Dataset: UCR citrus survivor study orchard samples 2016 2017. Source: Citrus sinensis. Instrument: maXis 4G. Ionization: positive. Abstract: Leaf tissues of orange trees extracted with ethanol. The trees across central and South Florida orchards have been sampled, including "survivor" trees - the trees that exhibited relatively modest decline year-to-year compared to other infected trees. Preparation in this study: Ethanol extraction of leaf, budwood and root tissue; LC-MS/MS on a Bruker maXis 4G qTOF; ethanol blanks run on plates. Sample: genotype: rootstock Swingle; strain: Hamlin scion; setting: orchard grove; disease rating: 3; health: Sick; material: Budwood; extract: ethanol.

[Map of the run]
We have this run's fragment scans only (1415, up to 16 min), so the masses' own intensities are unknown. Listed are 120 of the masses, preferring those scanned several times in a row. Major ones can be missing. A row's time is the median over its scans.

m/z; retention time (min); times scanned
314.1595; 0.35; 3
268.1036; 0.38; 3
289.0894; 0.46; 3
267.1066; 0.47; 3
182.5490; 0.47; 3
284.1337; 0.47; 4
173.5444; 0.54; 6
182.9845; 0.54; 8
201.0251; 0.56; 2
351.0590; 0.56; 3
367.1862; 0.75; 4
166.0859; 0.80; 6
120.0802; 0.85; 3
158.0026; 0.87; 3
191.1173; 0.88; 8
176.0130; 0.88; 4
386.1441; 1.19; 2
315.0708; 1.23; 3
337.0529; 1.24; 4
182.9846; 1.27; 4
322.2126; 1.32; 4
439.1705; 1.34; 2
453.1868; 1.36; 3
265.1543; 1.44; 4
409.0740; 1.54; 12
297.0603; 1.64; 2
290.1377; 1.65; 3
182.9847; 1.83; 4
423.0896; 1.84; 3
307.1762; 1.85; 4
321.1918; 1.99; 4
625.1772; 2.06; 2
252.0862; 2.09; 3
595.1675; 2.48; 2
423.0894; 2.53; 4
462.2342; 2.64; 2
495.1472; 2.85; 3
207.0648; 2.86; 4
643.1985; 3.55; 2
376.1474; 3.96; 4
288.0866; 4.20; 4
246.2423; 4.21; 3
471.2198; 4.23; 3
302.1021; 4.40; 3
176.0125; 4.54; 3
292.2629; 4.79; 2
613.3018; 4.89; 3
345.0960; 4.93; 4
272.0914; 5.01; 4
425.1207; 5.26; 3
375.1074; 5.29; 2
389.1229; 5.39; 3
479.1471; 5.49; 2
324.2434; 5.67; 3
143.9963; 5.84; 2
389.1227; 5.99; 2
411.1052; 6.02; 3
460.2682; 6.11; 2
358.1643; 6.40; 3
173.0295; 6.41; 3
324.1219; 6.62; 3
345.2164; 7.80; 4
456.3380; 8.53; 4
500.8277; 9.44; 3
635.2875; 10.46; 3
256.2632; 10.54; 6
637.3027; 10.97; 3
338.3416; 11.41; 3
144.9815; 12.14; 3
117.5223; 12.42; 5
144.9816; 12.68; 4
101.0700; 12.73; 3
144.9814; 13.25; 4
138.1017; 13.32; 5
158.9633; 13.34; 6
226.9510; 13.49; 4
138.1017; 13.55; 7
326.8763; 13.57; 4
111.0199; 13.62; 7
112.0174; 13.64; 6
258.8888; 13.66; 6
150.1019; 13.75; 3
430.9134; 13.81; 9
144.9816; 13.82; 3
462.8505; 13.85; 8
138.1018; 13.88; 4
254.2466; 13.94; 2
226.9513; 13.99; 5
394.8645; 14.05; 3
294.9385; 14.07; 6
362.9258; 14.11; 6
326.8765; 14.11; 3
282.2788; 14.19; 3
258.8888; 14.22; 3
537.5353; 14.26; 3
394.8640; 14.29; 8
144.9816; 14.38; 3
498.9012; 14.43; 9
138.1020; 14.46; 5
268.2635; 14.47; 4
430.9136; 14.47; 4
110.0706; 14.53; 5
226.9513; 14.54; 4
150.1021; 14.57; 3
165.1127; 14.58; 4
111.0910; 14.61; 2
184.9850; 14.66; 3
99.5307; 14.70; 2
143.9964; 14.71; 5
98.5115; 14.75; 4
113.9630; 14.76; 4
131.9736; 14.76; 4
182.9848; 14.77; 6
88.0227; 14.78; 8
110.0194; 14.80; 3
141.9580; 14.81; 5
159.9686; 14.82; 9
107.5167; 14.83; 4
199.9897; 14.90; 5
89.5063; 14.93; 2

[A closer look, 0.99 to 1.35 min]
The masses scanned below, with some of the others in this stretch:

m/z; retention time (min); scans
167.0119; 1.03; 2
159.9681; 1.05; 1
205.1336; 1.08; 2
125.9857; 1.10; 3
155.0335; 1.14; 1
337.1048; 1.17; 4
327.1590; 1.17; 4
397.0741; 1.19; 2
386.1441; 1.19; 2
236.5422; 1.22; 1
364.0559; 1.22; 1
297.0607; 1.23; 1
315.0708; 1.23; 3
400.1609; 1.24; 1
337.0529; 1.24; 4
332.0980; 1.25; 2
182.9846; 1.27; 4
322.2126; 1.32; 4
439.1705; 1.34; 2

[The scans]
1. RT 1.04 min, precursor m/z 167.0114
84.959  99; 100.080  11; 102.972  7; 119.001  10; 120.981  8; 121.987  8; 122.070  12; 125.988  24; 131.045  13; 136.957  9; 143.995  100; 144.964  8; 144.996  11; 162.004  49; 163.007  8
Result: Likely inorganic or metal-containing ion. (p = 0.80)

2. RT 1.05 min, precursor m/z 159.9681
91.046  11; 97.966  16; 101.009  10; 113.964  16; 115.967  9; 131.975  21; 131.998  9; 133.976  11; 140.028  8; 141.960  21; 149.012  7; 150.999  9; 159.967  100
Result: Likely inorganic or metal-containing ion. This scan alone may not settle the call. (p = 0.75)

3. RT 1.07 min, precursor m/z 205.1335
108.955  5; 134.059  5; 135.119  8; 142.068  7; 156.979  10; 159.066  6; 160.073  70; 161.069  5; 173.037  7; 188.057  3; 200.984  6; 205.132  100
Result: Ion C12H17N2O+, likely [M+H]+ of C12H16N2O; structure open.

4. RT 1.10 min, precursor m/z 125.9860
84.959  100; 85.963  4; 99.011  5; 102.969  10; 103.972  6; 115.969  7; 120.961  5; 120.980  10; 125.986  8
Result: Probably not a sample metabolite as such: calcium adduct ion, CaC3H4NO2+. (p = 0.65)

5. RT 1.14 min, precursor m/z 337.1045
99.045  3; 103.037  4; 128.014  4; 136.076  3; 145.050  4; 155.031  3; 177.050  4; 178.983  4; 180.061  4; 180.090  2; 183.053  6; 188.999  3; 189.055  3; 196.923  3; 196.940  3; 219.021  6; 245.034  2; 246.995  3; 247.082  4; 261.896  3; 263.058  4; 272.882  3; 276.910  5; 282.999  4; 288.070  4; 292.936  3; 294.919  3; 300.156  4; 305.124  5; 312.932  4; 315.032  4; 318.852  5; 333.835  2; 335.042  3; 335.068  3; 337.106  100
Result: Tentative composition C18H18NaO5+. This scan alone may not settle the call.

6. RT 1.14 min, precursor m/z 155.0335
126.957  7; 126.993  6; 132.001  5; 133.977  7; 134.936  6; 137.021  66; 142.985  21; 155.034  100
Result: Composition C7H7O4+; not identified further. This scan alone may not settle the call.

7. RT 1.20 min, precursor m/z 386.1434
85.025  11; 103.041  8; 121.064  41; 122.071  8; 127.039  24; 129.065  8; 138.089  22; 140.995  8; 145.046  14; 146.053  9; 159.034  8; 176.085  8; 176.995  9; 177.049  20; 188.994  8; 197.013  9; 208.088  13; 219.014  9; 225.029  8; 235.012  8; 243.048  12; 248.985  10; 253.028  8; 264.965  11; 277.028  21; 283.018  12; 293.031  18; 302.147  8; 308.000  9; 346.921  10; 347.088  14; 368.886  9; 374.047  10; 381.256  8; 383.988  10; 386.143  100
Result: Composition C17H24NO9+; not identified further. This scan alone may not settle the call.

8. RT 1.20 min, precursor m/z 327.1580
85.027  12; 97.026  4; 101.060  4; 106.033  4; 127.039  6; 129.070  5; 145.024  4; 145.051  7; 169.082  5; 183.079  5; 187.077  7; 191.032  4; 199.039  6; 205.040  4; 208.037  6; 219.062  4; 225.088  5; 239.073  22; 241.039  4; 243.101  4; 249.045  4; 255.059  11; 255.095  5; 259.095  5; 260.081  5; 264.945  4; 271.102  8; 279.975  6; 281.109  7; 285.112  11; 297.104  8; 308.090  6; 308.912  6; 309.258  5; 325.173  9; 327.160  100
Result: Losses from the precursor: C3H6 to 285.112, C5H8 to 259.095.

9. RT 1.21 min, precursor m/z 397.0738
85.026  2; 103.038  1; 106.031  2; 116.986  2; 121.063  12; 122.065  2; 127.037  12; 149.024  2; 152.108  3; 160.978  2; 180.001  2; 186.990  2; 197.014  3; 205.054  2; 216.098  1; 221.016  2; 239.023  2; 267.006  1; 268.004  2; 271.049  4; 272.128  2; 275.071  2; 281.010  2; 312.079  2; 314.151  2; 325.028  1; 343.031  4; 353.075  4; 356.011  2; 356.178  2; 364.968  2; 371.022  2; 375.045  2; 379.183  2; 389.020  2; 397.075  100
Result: Tentative composition C15H18NaO11+. Another ion of the same compound would help confirm this.

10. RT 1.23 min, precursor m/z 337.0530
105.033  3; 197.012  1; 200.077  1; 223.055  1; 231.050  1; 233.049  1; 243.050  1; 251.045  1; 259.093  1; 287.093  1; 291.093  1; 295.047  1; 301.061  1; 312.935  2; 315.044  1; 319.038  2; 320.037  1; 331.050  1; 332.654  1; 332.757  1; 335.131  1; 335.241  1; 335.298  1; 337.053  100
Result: Composition C13H14NaO9+; not identified further. Another ion of the same compound would help confirm this.

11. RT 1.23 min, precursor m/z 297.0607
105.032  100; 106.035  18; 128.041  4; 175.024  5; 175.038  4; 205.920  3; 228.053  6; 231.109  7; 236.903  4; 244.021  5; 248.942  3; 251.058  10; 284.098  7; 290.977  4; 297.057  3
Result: Tentative composition C13H13O8+. This scan alone may not settle the call. (p = 0.77).
Peak formulas, by exact mass:
  297.057 C13H13O8+ precursor
  175.038 C10H7O3+
  175.024 C6H7O6+
  105.032 C7H5O+

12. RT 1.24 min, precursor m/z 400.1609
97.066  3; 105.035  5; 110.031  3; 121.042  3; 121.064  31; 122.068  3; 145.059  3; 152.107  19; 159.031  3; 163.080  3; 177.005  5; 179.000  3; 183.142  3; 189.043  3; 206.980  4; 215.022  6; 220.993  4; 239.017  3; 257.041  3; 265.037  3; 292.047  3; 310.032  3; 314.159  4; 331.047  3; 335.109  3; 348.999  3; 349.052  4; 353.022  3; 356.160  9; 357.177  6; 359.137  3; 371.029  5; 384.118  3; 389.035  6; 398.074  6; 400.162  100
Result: Ion C18H26NO9+, likely [M+H]+ of C18H25NO9; structure open. (p = 0.92). Class: Organooxygen compounds. This scan alone may not settle the call.
Peak formulas, by exact mass:
  400.162 C18H26NO9+ precursor
  335.109 C17H19O7+
  314.159 C15H24NO6+
  239.017 C10H7O7+
  220.993 C6H5O9+
  152.107 C9H14NO+
  121.064 C8H9O+
  97.066 C6H9O+
Candidates for C18H25NO9 [M+H]+, with the chance of each:
  CNCCc1ccc(OC2OC(COC(=O)CC(=O)O)C(O)C(O)C2O)cc1 (in silico), p=0.20
  none of these, p=0.80

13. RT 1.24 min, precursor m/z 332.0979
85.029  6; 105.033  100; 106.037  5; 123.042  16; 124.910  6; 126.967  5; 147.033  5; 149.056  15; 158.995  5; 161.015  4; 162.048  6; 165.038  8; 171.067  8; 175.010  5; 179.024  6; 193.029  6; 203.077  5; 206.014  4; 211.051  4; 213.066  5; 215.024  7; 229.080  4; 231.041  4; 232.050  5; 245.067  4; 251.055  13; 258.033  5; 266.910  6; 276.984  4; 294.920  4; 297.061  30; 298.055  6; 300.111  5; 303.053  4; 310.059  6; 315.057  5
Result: Ion C13H18NO9+, likely [M+NH4]+ of C13H14O9; structure open. This scan alone may not settle the call. (p = 0.93).
Peak formulas, by exact mass:
  298.055 C12H12NO8+
  297.061 C13H13O8+
  251.055 C12H11O6+
  165.038 C5H9O6+
  105.033 C7H5O+
  85.029 C4H5O2+
Candidates for C13H14O9 [M+NH4]+, with the chance of each:
  2-benzoyloxy-3,4,5-trihydroxyhexanedioic acid, O=C(OC(C(=O)O)C(O)C(O)C(O)C(=O)O)c1ccccc1, p=0.45
  O=C(OC(C(O)C(=O)O)C(O)C(O)C(=O)O)c1ccccc1 (in silico), p=0.04
  none of these, p=0.51

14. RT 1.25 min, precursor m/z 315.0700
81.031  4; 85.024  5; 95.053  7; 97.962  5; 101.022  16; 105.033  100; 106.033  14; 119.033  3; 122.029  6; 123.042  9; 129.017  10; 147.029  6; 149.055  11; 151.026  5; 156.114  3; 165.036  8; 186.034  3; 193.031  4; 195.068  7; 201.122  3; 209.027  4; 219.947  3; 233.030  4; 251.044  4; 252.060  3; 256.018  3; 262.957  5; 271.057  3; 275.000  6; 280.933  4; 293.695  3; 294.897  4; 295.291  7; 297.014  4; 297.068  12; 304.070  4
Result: Elutes with scan 13, and together they fit one molecule, C13H14O9, as [M+NH4]+ there and [M+H]+ here. Without that clue: Tentative composition C14H11N4O5+. This scan alone may not settle the call. (p = 0.66).
Peak formulas, by exact mass:
  233.030 C9H5N4O4+
  129.017 C5H5O4+
  105.033 C7H5O+

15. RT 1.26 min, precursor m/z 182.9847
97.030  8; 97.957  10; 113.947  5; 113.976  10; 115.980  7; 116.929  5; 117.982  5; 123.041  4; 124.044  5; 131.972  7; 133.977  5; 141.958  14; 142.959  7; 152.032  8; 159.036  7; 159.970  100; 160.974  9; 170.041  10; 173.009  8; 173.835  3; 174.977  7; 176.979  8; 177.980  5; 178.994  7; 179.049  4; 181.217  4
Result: Likely inorganic or metal-containing ion. This scan alone may not settle the call. (p = 0.78)

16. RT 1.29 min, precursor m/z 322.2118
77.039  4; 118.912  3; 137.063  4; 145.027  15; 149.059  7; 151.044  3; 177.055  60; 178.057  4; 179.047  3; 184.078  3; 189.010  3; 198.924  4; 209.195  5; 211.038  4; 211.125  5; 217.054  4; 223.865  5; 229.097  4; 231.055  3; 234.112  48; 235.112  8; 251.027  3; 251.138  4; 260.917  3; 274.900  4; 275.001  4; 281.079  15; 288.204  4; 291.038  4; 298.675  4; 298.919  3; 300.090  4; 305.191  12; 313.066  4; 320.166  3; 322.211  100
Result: Ion C17H28N3O3+, likely [M+H]+ of C17H27N3O3; structure open. (p = 0.81).
Peak formulas, by exact mass:
  322.211 C17H28N3O3+ precursor
  251.138 C13H19N2O3+
  234.112 C13H16NO3+
  177.055 C10H9O3+
  149.059 C9H9O2+
  145.027 C9H5O2+
  77.039 C6H5+
Candidates for C17H27N3O3 [M+H]+, with the chance of each:
  COc1cc(C=CC(=O)NCCCCNCCCN)ccc1O, p=0.12
  COc1cc(C=CC(=O)NCCCNCCCCN)ccc1O (in silico), p=0.10
  none of these, p=0.78

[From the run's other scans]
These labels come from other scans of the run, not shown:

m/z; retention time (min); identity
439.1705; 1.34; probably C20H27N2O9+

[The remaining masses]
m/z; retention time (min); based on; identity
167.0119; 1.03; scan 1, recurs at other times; probably an inorganic or metal-containing ion (perhaps background, or a peak's tail)
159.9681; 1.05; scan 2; probably an inorganic or metal-containing ion
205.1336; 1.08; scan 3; probably C12H16N2O [M+H]+
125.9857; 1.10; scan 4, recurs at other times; probably a calcium adduct ion (perhaps background, or a peak's tail)
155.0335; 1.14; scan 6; probably C7H7O4+
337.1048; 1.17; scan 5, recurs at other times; tentatively C18H18NaO5+ (perhaps background, or a peak's tail)
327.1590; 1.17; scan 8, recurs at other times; unlabelled (perhaps background, or a peak's tail)
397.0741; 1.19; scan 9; tentatively C15H18NaO11+
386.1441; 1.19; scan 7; probably C17H24NO9+
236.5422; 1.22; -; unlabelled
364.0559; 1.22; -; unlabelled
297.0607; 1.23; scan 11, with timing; probably [M+H-H2O]+ of the molecule that gives 332.0980 (C13H14O9)
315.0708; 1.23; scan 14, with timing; tentatively C14H11N4O5+, though it may just be [M+H]+ of the molecule that gives 332.0980 (C13H14O9)
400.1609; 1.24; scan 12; probably C18H25NO9 [M+H]+
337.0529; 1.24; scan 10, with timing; probably [M+Na]+ of the molecule that gives 332.0980 (C13H14O9)
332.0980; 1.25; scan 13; probably C13H14O9 [M+NH4]+
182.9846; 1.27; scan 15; probably an inorganic or metal-containing ion
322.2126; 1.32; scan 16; probably C17H27N3O3 [M+H]+

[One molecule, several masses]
- At 1.25 min, 3 masses probably come from one molecule, C13H14O9: 332.0980 [M+NH4]+, 337.0529 [M+Na]+ and 297.0607 [M+H-H2O]+.